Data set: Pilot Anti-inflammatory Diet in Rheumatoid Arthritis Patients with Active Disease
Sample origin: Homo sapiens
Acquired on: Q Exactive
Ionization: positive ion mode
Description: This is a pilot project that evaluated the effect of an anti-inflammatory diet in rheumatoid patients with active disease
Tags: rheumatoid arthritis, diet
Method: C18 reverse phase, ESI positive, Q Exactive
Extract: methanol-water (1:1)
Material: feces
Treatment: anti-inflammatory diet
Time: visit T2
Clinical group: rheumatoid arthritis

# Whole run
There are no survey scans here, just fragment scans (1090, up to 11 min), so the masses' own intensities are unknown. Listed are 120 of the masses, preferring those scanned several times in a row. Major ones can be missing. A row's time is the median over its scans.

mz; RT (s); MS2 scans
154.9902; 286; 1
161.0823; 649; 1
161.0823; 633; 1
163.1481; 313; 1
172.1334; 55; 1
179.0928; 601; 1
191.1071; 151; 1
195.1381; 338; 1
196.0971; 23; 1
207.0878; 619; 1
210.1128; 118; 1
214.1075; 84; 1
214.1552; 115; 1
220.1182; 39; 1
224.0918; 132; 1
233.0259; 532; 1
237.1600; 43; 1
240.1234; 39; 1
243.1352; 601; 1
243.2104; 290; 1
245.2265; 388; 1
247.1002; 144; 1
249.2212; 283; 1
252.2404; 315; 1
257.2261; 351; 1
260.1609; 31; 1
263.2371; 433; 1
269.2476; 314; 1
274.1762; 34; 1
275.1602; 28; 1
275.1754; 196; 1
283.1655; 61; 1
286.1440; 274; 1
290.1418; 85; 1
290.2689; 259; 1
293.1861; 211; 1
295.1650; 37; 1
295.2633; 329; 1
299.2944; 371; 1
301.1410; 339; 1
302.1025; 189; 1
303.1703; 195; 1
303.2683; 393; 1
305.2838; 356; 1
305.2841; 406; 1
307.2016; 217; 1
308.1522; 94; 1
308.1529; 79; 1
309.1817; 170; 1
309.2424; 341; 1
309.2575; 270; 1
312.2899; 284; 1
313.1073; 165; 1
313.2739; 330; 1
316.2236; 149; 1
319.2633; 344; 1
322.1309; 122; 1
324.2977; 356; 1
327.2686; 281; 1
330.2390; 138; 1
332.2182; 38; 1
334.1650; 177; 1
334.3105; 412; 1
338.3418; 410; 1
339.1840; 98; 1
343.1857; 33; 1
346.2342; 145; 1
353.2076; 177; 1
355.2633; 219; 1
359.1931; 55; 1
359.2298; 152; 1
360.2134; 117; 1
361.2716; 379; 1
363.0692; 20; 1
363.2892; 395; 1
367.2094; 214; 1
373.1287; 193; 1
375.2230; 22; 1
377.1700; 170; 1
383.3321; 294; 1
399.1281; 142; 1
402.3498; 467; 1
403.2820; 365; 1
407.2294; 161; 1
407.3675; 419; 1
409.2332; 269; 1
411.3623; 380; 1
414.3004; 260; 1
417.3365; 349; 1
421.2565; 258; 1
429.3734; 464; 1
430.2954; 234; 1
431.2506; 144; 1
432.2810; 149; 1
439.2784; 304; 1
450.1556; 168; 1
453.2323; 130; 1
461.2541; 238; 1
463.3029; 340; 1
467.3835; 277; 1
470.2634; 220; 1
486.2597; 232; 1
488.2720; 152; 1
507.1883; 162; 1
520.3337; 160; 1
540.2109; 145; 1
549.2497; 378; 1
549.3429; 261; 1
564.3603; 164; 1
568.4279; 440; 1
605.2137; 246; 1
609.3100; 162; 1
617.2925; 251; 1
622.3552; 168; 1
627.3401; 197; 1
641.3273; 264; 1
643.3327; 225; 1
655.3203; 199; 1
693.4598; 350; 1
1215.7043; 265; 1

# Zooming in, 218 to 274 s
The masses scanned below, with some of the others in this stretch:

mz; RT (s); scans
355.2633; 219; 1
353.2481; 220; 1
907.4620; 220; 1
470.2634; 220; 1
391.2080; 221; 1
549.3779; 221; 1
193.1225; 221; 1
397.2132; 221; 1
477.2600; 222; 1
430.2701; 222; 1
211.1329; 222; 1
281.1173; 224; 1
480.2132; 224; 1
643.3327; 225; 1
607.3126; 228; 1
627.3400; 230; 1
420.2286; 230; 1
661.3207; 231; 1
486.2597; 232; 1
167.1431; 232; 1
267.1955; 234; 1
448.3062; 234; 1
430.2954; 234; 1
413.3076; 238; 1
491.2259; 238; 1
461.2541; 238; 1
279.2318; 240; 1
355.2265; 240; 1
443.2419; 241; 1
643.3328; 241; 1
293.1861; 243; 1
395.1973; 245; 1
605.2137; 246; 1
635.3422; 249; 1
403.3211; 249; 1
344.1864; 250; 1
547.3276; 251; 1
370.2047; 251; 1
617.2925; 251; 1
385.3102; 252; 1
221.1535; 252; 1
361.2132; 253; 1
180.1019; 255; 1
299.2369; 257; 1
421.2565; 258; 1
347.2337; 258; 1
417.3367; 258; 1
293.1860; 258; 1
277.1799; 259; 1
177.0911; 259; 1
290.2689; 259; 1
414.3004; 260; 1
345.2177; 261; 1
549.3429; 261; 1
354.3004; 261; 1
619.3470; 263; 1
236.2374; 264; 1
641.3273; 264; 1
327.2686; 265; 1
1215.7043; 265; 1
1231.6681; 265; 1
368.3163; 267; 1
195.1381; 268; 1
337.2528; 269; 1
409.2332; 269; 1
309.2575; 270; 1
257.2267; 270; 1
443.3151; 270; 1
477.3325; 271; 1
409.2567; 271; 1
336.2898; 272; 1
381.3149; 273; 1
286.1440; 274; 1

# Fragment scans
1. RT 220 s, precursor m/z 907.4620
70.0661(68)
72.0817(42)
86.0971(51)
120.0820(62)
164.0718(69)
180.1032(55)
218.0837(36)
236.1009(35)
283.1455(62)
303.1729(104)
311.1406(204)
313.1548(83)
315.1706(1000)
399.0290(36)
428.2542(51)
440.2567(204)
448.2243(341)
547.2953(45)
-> Fragment formulas: 448.2243 C26H30N3O4+, 315.1706 C18H23N2O3+, 311.1406 C18H19N2O3+. Ion formula probably C50H63N6O10+.

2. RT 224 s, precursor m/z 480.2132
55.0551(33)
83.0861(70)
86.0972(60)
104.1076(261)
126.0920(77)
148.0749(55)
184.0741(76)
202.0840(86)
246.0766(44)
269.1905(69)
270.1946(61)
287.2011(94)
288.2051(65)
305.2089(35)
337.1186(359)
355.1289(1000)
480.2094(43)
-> Fragments with one fitting formula: 126.0920 C7H12NO+, 104.1076 C5H14NO+, 86.0972 C5H12N+, 83.0861 C6H11+. Commonly read as 104.1076 (choline), though other structures fit. Tentative formulas, best first: C26H30N3O6+ 0.59. If right, neutral C26H29N3O6, [M+H]+.

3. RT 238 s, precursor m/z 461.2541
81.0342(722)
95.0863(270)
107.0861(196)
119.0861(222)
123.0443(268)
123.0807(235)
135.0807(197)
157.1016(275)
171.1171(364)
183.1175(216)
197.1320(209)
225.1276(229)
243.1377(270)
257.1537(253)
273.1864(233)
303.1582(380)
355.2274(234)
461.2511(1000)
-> Fragments with one fitting formula: 171.1171 C13H15+, 157.1016 C12H13+, 123.0443 C7H7O2+, 95.0863 C7H11+, 81.0342 C5H5O+.

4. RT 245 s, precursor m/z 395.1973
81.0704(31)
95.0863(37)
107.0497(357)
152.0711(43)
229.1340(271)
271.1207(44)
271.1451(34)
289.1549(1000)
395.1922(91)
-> Ion C23H27N2O4+, likely [M+H]+ of C23H26N2O4; structure open.

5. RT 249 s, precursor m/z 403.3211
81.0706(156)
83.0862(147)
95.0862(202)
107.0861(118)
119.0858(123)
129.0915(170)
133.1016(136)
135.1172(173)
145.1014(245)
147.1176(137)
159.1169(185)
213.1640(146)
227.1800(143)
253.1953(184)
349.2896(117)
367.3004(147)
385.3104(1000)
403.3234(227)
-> Ion formula C26H43O3+; adduct and structure open.

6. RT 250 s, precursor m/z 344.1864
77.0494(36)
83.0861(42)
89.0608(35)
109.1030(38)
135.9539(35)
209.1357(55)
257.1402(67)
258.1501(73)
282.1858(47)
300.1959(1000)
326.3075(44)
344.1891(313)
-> Ion formula probably C20H26NO4+.

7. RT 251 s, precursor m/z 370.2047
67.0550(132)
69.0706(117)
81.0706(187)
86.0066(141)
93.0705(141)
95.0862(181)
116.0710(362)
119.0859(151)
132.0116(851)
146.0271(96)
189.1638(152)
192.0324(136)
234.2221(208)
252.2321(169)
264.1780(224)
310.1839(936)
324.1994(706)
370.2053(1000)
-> Ion C19H32NO4S+, likely [M+H]+ of C19H31NO4S; structure open. Likely class: Carboxylic acids and derivatives.

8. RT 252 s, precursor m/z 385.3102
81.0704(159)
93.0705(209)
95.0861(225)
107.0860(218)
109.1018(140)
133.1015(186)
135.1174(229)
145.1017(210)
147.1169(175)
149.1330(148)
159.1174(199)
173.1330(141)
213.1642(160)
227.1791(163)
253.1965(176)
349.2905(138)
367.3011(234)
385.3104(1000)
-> Ion formula C26H41O2+; adduct and structure open. Likely class: Steroids and steroid derivatives.

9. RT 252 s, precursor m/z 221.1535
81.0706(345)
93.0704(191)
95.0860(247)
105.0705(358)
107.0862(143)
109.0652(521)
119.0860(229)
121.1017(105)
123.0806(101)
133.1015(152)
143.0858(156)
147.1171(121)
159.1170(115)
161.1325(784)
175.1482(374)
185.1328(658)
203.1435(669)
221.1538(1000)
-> Ion formula C14H21O2+; adduct and structure open.

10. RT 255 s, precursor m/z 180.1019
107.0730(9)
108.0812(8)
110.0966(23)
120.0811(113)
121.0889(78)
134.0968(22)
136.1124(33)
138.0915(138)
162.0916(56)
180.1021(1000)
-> Assigned product ions: 162.0916 C10H12NO+, 138.0915 C8H12NO+, 120.0811 C8H10N+. Ion formula C10H14NO2+; adduct and structure open.

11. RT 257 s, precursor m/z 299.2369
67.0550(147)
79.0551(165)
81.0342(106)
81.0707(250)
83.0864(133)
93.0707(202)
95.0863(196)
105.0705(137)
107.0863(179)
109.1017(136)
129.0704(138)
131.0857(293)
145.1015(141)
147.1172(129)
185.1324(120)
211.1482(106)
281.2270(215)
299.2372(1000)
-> Ion formula C21H31O+; adduct and structure open.

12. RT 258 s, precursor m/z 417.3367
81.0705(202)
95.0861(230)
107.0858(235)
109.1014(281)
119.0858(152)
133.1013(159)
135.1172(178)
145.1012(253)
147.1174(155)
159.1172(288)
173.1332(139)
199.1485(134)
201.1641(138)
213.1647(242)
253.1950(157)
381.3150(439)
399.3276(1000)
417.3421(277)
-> Fragments: 399.3276 C27H43O2+, 381.3150 C27H41O+, 159.1172 C12H15+, 109.1014 C8H13+. Ion formula C27H45O3+; adduct and structure open. Likely class: Steroids and steroid derivatives.

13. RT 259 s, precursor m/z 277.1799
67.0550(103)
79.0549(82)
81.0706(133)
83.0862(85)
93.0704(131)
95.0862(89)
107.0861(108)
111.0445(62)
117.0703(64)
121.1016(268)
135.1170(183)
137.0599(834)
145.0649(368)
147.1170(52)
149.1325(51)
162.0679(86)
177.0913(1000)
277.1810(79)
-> Assigned product ions: 177.0913 C11H13O2+, 145.0649 C10H9O+, 137.0599 C8H9O2+, 135.1170 C10H15+, 121.1016 C9H13+, 81.0706 C6H9+. Ion formula C17H25O3+; adduct and structure open.

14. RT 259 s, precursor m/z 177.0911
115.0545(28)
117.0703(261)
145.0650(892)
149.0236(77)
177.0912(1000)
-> Peaks explained: 145.0650 C10H9O+, 117.0703 C9H9+. Ion formula C11H13O2+; adduct and structure open.

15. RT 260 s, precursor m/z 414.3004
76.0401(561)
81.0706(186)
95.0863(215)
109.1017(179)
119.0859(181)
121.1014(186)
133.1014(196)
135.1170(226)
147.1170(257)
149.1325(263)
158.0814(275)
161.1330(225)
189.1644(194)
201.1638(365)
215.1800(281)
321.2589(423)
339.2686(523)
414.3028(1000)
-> Peaks explained: 339.2686 C24H35O+, 321.2589 C24H33+, 215.1800 C16H23+, 201.1638 C15H21+, 158.0814 C7H12NO3+, 76.0401 C2H6NO2+. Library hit: Glycoursodeoxycholic acid; C26H43NO5; [M+H-2H2O]+; CC(CCC(=O)NCC(=O)O)C1CCC2C3C(O)CC4CC(O)CCC4(C)C3CCC12C. Regioisomers cannot be ruled out by MS2. (Steroids and steroid derivatives)

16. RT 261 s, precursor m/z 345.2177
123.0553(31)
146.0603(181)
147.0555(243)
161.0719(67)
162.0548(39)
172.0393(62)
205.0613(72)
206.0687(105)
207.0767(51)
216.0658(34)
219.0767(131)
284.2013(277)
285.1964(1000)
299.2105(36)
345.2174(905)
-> Assigned ions: 285.1964 C18H25N2O+, 284.2013 C19H26NO+. Ion C20H29N2O3+, likely [M+H]+ of C20H28N2O3; structure open.

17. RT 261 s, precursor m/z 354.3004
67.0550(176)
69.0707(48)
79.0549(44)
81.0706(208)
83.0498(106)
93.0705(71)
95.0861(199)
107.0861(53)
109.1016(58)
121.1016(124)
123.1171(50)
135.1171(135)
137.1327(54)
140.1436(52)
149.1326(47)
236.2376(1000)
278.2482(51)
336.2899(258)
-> Ion C21H40NO3+, likely [M+H]+ of C21H39NO3; structure open.

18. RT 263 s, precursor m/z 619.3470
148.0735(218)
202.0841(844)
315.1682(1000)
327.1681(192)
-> Likely Stercobilinogen, CCC1C(=O)NC(Cc2[nH]c(Cc3[nH]c(CC4NC(=O)C(C)C4CC)c(C)c3CCC(=O)O)c(CCC(=O)O)c2C)C1C (C33H48N4O6, [M+Na]+).
Chance of each structure for C33H48N4O6 [M+Na]+: Stercobilinogen, CCC1C(=O)NC(Cc2[nH]c(Cc3[nH]c(CC4NC(=O)C(C)C4CC)c(C)c3CCC(=O)O)c(CCC(=O)O)c2C)C1C (77%); something else (23%)

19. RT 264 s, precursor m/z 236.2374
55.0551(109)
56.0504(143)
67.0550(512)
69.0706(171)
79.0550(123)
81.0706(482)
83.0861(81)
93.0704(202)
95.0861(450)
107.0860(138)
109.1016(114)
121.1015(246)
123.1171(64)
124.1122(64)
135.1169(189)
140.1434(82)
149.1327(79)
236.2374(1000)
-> Assigned ions: 81.0706 C6H9+, 67.0550 C5H7+. Ion formula C16H30N+; adduct and structure open.

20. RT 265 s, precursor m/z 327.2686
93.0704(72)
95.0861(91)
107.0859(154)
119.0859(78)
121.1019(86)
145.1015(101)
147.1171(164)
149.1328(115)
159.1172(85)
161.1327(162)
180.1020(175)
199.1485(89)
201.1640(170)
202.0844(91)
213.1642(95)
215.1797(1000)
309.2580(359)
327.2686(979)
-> Assigned product ions: 309.2580 C23H33+, 215.1797 C16H23+, 201.1640 C15H21+. Ion formula C23H35O+; adduct and structure open.

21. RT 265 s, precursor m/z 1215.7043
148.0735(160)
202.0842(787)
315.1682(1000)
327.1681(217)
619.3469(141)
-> Appears at about the same time as scan 18, and together they fit one molecule, C33H48N4O6, as [M+Na]+ there and [2M+Na]+ here. That would make the ion C66H96N8NaO12+.

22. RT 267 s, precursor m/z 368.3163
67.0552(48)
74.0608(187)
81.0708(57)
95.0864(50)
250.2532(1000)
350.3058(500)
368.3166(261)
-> Fragment formulas: 350.3058 C22H40NO2+, 250.2532 C17H32N+, 81.0708 C6H9+, 74.0608 C3H8NO+. Ion formula C22H42NO3+; adduct and structure open.

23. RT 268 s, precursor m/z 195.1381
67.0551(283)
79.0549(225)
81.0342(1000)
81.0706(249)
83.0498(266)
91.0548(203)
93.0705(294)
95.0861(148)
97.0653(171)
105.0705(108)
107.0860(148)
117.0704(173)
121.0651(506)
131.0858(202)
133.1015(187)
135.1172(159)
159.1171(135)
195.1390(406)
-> Assigned product ions: 121.0651 C8H9O+, 81.0342 C5H5O+. Ion formula C12H19O2+; adduct and structure open.

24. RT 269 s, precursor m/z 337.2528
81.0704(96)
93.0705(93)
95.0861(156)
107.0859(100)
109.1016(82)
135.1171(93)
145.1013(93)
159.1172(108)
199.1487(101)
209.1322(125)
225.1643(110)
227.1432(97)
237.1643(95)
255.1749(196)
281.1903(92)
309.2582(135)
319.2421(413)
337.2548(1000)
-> Assigned ions: 319.2421 C24H31+, 309.2582 C23H33+, 255.1749 C18H23O+, 225.1643 C17H21+, 209.1322 C16H17+, 95.0861 C7H11+. Ion formula C24H33O+; adduct and structure open.

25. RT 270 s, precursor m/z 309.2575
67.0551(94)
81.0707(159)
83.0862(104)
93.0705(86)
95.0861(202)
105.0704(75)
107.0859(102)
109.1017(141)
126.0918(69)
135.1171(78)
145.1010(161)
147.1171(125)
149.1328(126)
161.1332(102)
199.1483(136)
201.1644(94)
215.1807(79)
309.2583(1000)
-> Fragments: 145.1010 C11H13+, 109.1017 C8H13+, 95.0861 C7H11+, 81.0707 C6H9+. Ion formula probably C23H33+.

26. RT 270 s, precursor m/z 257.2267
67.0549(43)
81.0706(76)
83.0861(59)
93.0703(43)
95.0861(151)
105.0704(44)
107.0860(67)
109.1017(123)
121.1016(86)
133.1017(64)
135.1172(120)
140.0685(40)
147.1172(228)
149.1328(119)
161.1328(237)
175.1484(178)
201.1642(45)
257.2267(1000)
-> Peaks explained: 175.1484 C13H19+, 161.1328 C12H17+, 147.1172 C11H15+, 95.0861 C7H11+. Ion formula C19H29+; adduct and structure open. Likely class: Steroids and steroid derivatives.
Chance of each structure: Androstane-3,17-diol, CC12CCC3C(CCC4CC(O)CCC43C)C1CCC2O as [M+H-2H2O]+ (12%); CC12CCCC1C1CC=C3CC(O)CCC3(C)C1CC2 as [M+H-H2O]+ (9%); CC12CCCC=C1CCC1C2CCC2(C)C(O)CCC12 as [M+H-H2O]+ (9%); something else (70%)

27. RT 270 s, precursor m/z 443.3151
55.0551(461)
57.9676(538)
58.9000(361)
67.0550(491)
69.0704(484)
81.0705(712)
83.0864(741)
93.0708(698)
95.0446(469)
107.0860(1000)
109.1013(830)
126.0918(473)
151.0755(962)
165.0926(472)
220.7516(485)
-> Assigned ions: 151.0755 C9H11O2+, 109.1013 C8H13+, 107.0860 C8H11+, 83.0864 C6H11+. Ion formula probably C28H43O4+.

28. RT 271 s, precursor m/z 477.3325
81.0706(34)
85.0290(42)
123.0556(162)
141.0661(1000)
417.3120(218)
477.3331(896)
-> Precursor loses C2H4O2 to 417.3120. Assigned product ions: 417.3120 C25H41N2O3+, 141.0661 C6H9N2O2+, 123.0556 C6H7N2O+, 85.0290 C4H5O2+. Ion formula probably C27H45N2O5+.

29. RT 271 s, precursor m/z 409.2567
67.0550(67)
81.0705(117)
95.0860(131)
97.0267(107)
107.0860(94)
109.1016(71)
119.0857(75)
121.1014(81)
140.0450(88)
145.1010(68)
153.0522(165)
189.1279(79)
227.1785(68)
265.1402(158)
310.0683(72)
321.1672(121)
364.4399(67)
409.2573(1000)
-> Ion formula probably C21H38NaO6+. This ion alone may not settle the call.

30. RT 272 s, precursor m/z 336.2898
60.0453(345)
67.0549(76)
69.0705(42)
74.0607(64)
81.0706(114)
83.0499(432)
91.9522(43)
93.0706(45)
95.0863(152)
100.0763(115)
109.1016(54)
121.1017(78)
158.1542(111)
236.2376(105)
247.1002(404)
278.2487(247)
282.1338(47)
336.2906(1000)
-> Ion formula C21H38NO2+; adduct and structure open.

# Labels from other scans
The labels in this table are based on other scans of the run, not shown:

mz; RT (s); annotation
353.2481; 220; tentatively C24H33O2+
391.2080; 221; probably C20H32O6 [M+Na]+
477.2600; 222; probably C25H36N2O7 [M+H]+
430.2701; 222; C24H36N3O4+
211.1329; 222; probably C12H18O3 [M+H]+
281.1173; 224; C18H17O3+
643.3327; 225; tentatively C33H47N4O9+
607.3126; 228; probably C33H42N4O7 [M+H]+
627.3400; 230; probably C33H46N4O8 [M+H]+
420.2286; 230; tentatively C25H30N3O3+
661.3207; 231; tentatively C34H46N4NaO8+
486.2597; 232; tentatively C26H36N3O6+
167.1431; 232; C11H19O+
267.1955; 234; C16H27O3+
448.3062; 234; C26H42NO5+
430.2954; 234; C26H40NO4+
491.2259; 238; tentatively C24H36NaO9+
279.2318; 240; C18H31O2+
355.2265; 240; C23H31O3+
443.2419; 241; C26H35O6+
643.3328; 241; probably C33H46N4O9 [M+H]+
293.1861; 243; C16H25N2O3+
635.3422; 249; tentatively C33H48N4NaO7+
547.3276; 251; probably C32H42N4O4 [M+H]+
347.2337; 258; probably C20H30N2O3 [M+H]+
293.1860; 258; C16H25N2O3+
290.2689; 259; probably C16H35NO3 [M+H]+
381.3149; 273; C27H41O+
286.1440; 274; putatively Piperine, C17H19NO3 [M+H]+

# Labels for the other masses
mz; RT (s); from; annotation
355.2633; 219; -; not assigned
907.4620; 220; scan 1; tentatively C50H63N6O10+
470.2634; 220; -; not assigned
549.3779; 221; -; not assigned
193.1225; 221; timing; probably [M+H-H2O]+ of the molecule that gives 211.1329 (C12H18O3)
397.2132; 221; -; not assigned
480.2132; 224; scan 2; not assigned
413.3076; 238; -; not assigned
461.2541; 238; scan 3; not assigned
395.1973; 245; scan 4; probably C23H26N2O4 [M+H]+
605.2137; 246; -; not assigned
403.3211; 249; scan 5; C26H43O3+
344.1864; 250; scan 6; tentatively C20H26NO4+
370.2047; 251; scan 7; probably C19H31NO4S [M+H]+
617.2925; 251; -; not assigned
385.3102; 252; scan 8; C26H41O2+
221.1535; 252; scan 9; C14H21O2+
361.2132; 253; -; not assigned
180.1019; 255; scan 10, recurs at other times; C10H14NO2+ (perhaps background, or a peak's tail)
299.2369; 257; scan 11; C21H31O+
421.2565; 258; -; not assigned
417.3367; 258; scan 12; C27H45O3+
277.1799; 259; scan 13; C17H25O3+
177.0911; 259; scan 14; C11H13O2+
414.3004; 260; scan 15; putatively Glycoursodeoxycholic acid, C26H43NO5 [M+H-2H2O]+
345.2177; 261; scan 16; probably C20H28N2O3 [M+H]+
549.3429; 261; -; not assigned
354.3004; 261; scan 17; probably C21H39NO3 [M+H]+
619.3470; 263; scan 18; likely Stercobilinogen, C33H48N4O6 [M+Na]+
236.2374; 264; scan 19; C16H30N+
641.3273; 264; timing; probably [M+2Na-H]+ of the molecule that gives 619.3470 (likely Stercobilinogen)
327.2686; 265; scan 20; C23H35O+
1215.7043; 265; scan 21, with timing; probably [2M+Na]+ of the molecule that gives 619.3470 (likely Stercobilinogen)
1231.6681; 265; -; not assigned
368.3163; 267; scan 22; C22H42NO3+
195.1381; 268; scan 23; C12H19O2+
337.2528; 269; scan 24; C24H33O+
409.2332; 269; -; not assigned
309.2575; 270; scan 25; tentatively C23H33+
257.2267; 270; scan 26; C19H29+
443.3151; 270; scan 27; tentatively C28H43O4+
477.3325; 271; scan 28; tentatively C27H45N2O5+
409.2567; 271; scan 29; tentatively C21H38NaO6+
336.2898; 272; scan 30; C21H38NO2+

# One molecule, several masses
- At 222 s, 2 masses probably come from one molecule, C12H18O3: 211.1329 [M+H]+ and 193.1225 [M+H-H2O]+.
- At 263 s, 3 masses probably come from one molecule, likely Stercobilinogen (C33H48N4O6): 619.3470 [M+Na]+, 641.3273 [M+2Na-H]+ and 1215.7043 [2M+Na]+.